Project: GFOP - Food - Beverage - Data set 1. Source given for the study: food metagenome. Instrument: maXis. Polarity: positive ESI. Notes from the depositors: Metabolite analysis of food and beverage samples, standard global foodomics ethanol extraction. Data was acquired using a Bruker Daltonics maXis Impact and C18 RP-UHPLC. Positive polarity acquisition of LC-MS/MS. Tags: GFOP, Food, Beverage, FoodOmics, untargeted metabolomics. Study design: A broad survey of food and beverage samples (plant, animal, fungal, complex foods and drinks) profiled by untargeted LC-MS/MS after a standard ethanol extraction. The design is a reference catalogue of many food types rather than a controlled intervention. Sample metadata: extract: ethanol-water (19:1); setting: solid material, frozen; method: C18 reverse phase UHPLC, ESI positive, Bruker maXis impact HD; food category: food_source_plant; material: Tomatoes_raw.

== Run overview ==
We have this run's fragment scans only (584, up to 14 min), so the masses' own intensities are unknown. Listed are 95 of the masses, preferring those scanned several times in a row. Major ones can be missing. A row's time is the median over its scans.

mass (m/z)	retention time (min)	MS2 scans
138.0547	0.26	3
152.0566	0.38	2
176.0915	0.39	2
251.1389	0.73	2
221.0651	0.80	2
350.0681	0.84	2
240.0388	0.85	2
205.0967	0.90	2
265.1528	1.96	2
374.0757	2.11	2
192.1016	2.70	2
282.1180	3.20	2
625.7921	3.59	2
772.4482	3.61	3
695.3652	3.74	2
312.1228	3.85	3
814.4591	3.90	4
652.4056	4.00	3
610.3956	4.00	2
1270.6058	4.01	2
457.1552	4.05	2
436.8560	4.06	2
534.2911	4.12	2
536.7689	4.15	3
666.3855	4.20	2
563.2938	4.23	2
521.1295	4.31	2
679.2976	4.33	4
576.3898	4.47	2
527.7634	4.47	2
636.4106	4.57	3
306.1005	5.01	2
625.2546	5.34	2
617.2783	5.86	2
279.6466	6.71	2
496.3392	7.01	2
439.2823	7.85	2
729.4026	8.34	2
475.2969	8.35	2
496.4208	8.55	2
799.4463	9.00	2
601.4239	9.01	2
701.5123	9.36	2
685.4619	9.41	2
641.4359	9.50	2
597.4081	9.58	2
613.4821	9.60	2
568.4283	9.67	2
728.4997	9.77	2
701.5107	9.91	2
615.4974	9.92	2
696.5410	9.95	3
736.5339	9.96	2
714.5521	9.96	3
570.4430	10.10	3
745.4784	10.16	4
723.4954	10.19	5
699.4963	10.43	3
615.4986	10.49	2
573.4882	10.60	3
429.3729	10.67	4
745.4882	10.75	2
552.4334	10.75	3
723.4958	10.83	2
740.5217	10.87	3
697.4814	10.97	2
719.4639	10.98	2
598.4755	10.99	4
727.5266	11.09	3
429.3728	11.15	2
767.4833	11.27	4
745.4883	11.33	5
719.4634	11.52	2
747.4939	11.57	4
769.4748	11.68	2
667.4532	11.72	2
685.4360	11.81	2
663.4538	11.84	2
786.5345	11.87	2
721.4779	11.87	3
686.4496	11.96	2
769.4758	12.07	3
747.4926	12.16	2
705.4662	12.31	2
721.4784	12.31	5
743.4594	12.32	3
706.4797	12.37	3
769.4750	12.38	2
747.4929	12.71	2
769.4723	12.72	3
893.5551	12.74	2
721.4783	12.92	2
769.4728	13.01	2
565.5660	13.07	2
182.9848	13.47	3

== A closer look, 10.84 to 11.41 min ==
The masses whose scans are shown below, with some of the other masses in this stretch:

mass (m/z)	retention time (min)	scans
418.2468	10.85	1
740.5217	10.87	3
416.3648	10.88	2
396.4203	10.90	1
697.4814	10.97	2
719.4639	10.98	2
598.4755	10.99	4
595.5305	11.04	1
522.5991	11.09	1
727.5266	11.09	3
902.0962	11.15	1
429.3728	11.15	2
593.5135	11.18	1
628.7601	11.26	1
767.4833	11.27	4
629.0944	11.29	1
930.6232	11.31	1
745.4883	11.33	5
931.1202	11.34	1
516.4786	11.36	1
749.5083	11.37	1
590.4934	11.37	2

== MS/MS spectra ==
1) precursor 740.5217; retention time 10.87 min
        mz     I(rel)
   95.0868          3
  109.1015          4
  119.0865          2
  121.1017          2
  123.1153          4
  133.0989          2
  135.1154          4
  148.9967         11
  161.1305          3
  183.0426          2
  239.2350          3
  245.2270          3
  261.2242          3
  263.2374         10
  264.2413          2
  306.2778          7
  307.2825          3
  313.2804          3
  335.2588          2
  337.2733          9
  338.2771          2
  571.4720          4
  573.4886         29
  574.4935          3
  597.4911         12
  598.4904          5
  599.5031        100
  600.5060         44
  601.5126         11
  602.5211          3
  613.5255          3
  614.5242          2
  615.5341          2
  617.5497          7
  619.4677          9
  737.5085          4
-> [M+H]+ of PE 36:4, C41H74NO8P (rule-based lipid annotation).
Annotated peaks: 109.1015 C8H13+ | 263.2374 C18H31O+ | 306.2778 C20H36NO+ | 337.2733 C21H37O3+ | 573.4886 C37H65O4+ | 599.5031 C39H67O4+ | 617.5497 C40H73O4+ | 619.4677 C34H68O7P+

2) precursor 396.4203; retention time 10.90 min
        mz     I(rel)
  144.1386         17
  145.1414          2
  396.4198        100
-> Ion formula C26H54NO+; adduct and structure open.
Structure candidates for C26H53NO [M+H]+, most likely first: N-octadecyloctanamide, CCCCCCCCCCCCCCCCCCNC(=O)CCCCCCC (0.13) | CCCCCCCCCCCCCCCCCCNC(=O)C(CCC)CCC (in silico) (0.04) | other (0.83)
Annotated peaks: 144.1386 C8H18NO+ | 396.4198 C26H54NO+ precursor

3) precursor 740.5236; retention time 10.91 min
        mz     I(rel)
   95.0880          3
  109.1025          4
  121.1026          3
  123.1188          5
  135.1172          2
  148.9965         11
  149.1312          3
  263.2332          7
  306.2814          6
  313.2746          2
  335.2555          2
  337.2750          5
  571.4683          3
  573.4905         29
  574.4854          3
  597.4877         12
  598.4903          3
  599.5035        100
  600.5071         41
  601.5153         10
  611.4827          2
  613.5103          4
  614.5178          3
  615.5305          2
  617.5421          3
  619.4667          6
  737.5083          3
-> Level 3: PE 36:4 | C41H74NO8P | [M+H]+.
Annotated peaks: 337.2750 C21H37O3+ | 573.4905 C40H63NO+• | 597.4877 C39H65O4+ | 599.5035 C39H67O4+ | 601.5153 C39H69O4+ | 619.4667 C34H68O7P+

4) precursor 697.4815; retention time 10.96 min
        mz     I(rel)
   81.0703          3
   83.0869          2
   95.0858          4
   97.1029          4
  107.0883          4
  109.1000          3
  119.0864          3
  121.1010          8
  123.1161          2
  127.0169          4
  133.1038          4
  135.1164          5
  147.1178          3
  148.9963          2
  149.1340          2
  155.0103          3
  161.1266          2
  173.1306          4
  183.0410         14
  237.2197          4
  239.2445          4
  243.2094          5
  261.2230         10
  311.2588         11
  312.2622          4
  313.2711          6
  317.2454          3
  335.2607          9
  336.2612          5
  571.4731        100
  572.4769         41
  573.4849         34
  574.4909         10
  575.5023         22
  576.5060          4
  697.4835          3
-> [M+H]+ of C39H69O8P; a weak lead is CCC=CCC=CCC=CCCCCCCCC(=O)OC(COC(=O)CCCCCCCC=CCCCCCC)COP(=O)(O)OCC or something close to it. Likely class: Glycerophospholipids.
Structure candidates for C39H69O8P [M+H]+, most likely first: CCC=CCC=CCC=CCCCCCCCC(=O)OC(COC(=O)CCCCCCCC=CCCCCCC)COP(=O)(O)OCC (0.22) | CCC=CCC=CCC=CCCCCCCCC(=O)OCC(COP(=O)(O)OCC)OC(=O)CCCCCCCC=CCCCCCC (in silico) (0.05) | other (0.73)
Annotated peaks: 95.0858 C7H11+ | 121.1010 C9H13+ | 135.1164 C10H15+ | 183.0410 C5H12O5P+ | 237.2197 C16H29O+ | 243.2094 C18H27+ | 311.2588 C19H35O3+ | 571.4731 C37H63O4+ | 573.4849 C37H65O4+ | 575.5023 C37H67O4+ | 697.4835 C39H70O8P+ precursor

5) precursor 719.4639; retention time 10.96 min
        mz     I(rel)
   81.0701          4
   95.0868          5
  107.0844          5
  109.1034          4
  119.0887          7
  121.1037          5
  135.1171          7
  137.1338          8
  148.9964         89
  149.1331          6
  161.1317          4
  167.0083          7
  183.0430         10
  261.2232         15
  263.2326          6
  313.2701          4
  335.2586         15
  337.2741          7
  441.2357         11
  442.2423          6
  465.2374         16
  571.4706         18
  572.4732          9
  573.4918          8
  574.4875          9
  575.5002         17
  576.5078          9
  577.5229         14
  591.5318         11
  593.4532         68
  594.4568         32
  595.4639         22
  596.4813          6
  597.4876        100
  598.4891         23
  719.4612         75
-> Appears at about the same time as scan 4, and the two masses fit one molecule, C39H69O8P, as [M+H]+ there and [M+Na]+ here. That would make the ion C39H69NaO8P+.

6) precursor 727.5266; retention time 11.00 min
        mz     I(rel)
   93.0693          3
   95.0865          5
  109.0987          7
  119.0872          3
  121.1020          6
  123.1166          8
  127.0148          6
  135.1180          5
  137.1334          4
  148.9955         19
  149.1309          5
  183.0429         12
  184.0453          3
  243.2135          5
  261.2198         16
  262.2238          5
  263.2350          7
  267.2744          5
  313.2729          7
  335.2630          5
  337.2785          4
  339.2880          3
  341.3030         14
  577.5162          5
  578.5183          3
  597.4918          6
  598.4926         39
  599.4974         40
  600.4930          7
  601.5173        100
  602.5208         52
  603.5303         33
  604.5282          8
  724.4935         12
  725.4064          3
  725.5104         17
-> Ion C41H76O8P+, likely [M+H]+ of C41H75O8P; structure open.
Structure candidates for C41H75O8P [M+H]+, most likely first: CCC=CCC=CCC=CCCCCCCCC(=O)OC(COC(=O)CCCCCCCCCCCCCCCCC)COP(=O)(O)OCC (0.52) | CCCCCC=CCC=CCCCCCCCCCC(=O)OC(COC(=O)CCCCCCCC=CCCCCCC)COP(=O)(O)OCC (0.05) | other (0.43)
Annotated peaks: 121.1020 C9H13+ | 123.1166 C9H15+ | 127.0148 C2H8O4P+ | 183.0429 C12H7O2+ | 261.2198 C18H29O+ | 313.2729 C19H37O3+ | 341.3030 C21H41O3+ | 577.5162 C37H69O4+ | 598.4926 C39H66O4+• | 601.5173 C39H69O4+

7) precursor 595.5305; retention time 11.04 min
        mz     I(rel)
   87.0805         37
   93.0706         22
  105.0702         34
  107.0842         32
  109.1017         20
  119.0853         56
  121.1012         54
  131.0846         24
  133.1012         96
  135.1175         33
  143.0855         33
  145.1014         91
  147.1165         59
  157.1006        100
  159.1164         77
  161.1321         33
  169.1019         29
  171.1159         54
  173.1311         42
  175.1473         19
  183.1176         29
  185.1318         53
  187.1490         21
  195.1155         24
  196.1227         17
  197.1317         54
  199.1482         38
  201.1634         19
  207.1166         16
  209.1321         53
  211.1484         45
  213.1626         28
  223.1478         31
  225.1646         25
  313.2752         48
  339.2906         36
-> Tentative composition C37H71O5+.
Annotated peaks: 87.0805 C5H11O+ | 93.0706 C7H9+ | 105.0702 C8H9+ | 109.1017 C8H13+ | 119.0853 C9H11+ | 121.1012 C9H13+ | 131.0846 C10H11+ | 133.1012 C10H13+ | 135.1175 C10H15+ | 143.0855 C11H11+ | 145.1014 C11H13+ | 147.1165 C11H15+ | 157.1006 C12H13+ | 159.1164 C12H15+ | 161.1321 C12H17+ | 169.1019 C13H13+ | 171.1159 C13H15+ | 175.1473 C13H19+ | 185.1318 C14H17+ | 195.1155 C15H15+ | 197.1317 C15H17+ | 199.1482 C15H19+ | 201.1634 C15H21+ | 209.1321 C16H17+ | 211.1484 C16H19+ | 213.1626 C16H21+ | 223.1478 C17H19+ | 225.1646 C17H21+ | 339.2906 C21H39O3+

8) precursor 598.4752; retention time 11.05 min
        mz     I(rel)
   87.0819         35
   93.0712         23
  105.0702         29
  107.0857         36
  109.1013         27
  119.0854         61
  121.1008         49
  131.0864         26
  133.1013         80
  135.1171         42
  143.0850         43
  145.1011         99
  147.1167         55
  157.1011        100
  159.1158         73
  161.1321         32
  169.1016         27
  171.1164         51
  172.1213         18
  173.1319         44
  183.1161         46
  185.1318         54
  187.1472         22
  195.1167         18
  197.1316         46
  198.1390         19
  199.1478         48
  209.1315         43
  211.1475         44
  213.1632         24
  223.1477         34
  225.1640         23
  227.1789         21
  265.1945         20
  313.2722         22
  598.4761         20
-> Small ions: 173.1319 C13H17+, 171.1164 C13H15+, 169.1016 C13H13+, 161.1321 C12H17+, 159.1158 C12H15+, 157.1011 C12H13+, 147.1167 C11H15+, 145.1011 C11H13+, 143.0850 C11H11+, 135.1171 C10H15+, 133.1013 C10H13+, 121.1008 C9H13+, 119.0854 C9H11+, 109.1013 C8H13+, 107.0857 C8H11+, 105.0702 C8H9+.

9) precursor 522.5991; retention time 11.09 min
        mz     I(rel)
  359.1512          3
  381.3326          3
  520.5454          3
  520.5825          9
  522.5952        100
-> Tentative composition C36H76N+.

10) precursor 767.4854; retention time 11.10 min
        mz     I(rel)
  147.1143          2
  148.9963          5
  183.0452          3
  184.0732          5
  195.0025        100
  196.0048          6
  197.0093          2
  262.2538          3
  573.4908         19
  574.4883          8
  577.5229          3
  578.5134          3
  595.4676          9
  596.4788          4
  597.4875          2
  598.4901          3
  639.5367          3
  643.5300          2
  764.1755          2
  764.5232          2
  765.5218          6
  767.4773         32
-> Ion C40H73NaO10P+, likely [M+Na]+ of C40H73O10P; structure open.
Annotated peaks: 148.9963 C2H7NaO4P+ | 195.0025 C3H9NaO6P+ | 767.4773 C40H73NaO10P+ precursor

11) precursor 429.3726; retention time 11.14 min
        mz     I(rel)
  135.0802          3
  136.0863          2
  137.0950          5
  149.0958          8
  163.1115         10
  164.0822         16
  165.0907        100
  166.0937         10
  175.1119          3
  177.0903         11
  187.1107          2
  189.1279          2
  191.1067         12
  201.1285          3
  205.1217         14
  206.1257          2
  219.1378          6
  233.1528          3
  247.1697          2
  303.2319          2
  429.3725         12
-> Ion C29H49O2+, likely [M+H]+ of C29H48O2; structure open.
Annotated peaks: 137.0950 C9H13O+ | 149.0958 C10H13O+ | 163.1115 C11H15O+ | 164.0822 C10H12O2+• | 165.0907 C10H13O2+ | 177.0903 C11H13O2+ | 191.1067 C12H15O2+ | 205.1217 C13H17O2+ | 219.1378 C14H19O2+ | 429.3725 C29H49O2+ precursor

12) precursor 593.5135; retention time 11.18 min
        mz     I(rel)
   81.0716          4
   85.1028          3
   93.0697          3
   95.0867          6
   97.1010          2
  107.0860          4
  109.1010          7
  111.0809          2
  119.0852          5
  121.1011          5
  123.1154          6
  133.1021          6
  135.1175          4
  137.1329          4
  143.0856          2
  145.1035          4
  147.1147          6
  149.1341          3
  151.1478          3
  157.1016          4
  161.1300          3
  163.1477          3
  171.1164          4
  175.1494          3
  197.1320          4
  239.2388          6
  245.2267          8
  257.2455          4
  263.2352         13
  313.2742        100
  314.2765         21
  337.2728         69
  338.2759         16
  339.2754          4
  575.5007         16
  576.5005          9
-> Tentative composition C37H69O5+.
Annotated peaks: 109.1010 C8H13+ | 119.0852 C9H11+ | 121.1011 C9H13+ | 135.1175 C10H15+ | 137.1329 C10H17+ | 157.1016 C12H13+ | 171.1164 C13H15+ | 245.2267 C18H29+ | 263.2352 C18H31O+ | 313.2742 C19H37O3+ | 337.2728 C21H37O3+ | 575.5007 C37H67O4+ loss of H2O

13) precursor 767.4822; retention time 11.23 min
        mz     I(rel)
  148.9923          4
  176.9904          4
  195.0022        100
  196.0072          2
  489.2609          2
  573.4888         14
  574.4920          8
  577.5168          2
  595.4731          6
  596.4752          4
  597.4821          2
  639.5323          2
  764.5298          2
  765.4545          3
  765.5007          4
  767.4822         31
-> Ion C40H73NaO10P+, likely [M+Na]+ of C40H73O10P; structure open. Likely class: Glycerophospholipids.
Annotated peaks: 195.0022 C3H9NaO6P+ | 573.4888 C37H65O4+ | 595.4731 C39H63O4+ | 767.4822 C40H73NaO10P+ precursor

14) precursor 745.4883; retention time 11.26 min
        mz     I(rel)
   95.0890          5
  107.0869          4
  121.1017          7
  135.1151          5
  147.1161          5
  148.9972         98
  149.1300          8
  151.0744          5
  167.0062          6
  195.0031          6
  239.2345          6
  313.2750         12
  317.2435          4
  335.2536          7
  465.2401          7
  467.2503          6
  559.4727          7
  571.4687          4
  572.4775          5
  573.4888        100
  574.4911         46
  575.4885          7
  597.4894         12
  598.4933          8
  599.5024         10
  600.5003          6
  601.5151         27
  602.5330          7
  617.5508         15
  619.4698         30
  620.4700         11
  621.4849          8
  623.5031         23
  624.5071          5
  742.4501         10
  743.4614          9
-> Small ions: 147.1161 C11H15+, 121.1017 C9H13+.

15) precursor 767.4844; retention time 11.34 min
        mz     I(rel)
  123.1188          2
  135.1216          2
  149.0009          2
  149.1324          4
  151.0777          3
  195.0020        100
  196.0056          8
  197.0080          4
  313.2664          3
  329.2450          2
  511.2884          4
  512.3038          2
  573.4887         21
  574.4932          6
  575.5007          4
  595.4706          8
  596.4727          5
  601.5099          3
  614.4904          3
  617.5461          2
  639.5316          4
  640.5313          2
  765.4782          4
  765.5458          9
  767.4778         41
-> Ion C40H73NaO10P+, likely [M+Na]+ of C40H73O10P; structure open. Likely class: Glycerophospholipids.
Annotated peaks: 195.0020 C3H9NaO6P+ | 573.4887 C37H65O4+ | 767.4778 C40H73NaO10P+ precursor

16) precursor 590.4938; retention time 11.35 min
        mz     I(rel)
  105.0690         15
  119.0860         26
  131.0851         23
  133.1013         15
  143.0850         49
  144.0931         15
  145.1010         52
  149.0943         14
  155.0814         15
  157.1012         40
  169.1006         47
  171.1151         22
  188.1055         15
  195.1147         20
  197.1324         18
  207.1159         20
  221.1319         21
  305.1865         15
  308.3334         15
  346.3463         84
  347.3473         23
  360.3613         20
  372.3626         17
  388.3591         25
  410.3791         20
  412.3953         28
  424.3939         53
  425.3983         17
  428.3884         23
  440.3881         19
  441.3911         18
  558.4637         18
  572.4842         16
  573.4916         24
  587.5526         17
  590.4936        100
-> Level 4: C40H64NO2+.
Annotated peaks: 105.0690 C8H9+ | 119.0860 C9H11+ | 131.0851 C10H11+ | 133.1013 C10H13+ | 143.0850 C11H11+ | 144.0931 C11H12+• | 145.1010 C11H13+ | 157.1012 C12H13+ | 169.1006 C13H13+ | 197.1324 C15H17+ | 207.1159 C16H15+ | 221.1319 C17H17+ | 346.3463 C24H44N+ | 360.3613 C25H46N+ | 372.3626 C26H46N+ | 410.3791 C29H48N+ | 412.3953 C29H50N+ | 424.3939 C30H50N+ | 428.3884 C29H50NO+ | 440.3881 C30H50NO+ | 558.4637 C39H60NO+ loss of CH4O | 572.4842 C40H62NO+ loss of H2O | 573.4916 C40H63NO+• | 590.4936 C40H64NO2+ precursor

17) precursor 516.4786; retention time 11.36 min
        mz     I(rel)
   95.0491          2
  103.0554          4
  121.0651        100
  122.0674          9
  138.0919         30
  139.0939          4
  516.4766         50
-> [M+H]+ of C34H61NO2; a weak lead is N-[2-(4-hydroxyphenyl)ethyl]hexacosanamide, CCCCCCCCCCCCCCCCCCCCCCCCCC(=O)NCCc1ccc(O)cc1 or something close to it.
Annotated peaks: 121.0651 C8H9O+ | 138.0919 C8H12NO+ | 516.4766 C34H62NO2+ precursor

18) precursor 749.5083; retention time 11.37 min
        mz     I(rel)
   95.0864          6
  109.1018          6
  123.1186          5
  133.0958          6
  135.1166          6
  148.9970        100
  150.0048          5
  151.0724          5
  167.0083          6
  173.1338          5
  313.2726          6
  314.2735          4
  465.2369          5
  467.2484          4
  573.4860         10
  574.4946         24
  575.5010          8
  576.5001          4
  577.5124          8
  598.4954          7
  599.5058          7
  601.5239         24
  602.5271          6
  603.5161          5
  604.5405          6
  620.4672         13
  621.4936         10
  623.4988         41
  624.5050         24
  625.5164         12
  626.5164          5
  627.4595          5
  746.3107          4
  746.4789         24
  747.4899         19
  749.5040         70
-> Ion C41H75NaO8P+, likely [M+Na]+ of C41H75O8P; structure open.
Annotated peaks: 95.0864 C7H11+ | 109.1018 C8H13+ | 135.1166 C10H15+ | 148.9970 C2H7NaO4P+ | 151.0724 C7H12NaO2+ | 167.0083 C2H9NaO5P+ | 313.2726 C19H37O3+ | 465.2369 C23H39NaO6P+ | 625.5164 C39H70NaO4+ | 749.5040 C41H75NaO8P+ precursor

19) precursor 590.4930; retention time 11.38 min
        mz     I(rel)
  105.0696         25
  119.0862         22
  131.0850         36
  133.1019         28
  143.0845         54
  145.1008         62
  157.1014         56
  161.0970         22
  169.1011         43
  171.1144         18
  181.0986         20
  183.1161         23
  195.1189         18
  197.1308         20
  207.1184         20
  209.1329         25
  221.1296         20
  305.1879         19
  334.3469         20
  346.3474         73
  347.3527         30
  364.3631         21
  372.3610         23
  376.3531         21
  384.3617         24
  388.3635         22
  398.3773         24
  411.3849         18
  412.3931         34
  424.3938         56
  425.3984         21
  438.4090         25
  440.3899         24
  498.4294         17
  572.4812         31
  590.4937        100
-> Precursor ion composition C40H64NO2+; no structure assigned.
Annotated peaks: 105.0696 C8H9+ | 119.0862 C9H11+ | 131.0850 C10H11+ | 133.1019 C10H13+ | 143.0845 C11H11+ | 145.1008 C11H13+ | 157.1014 C12H13+ | 169.1011 C13H13+ | 183.1161 C14H15+ | 209.1329 C16H17+ | 305.1879 C22H25O+ | 334.3469 C23H44N+ | 346.3474 C24H44N+ | 372.3610 C26H46N+ | 384.3617 C27H46N+ | 398.3773 C28H48N+ | 411.3849 C29H49N+• | 412.3931 C29H50N+ | 424.3938 C30H50N+ | 438.4090 C31H52N+ | 440.3899 C30H50NO+ | 498.4294 C33H56NO2+ loss of C7H8 | 572.4812 C40H62NO+ loss of H2O | 590.4937 C40H64NO2+ precursor

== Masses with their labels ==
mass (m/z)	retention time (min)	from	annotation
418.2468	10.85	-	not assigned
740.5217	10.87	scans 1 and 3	PE 36:4, C41H74NO8P [M+H]+
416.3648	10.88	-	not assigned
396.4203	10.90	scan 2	C26H54NO+
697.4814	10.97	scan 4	tentatively CCC=CCC=CCC=CCCCCCCCC(=O)OC(COC(=O)CCCCCCCC=CCCCCCC)COP(=O)(O)OCC or an isomer, C39H69O8P [M+H]+
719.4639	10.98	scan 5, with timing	probably [M+Na]+ of the molecule that gives 697.4814 (C39H69O8P)
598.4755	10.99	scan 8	not assigned
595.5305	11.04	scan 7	tentatively C37H71O5+
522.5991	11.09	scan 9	tentatively C36H76N+
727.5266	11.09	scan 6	probably C41H75O8P [M+H]+
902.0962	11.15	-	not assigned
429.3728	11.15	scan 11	probably C29H48O2 [M+H]+
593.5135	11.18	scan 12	tentatively C37H69O5+
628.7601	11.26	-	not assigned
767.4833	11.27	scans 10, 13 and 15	probably C40H73O10P [M+Na]+
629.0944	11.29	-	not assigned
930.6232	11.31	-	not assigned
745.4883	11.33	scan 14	not assigned
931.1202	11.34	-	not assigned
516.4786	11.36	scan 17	tentatively N-[2-(4-hydroxyphenyl)ethyl]hexacosanamide or an isomer, C34H61NO2 [M+H]+
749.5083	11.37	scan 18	probably C41H75O8P [M+Na]+
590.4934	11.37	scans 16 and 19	C40H64NO2+

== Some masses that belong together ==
- At 10.97 min, 2 masses probably come from one molecule, tentatively CCC=CCC=CCC=CCCCCCCCC(=O)OC(COC(=O)CCCCCCCC=CCCCCCC)COP(=O)(O)OCC or an isomer (C39H69O8P): 697.4814 [M+H]+ and 719.4639 [M+Na]+.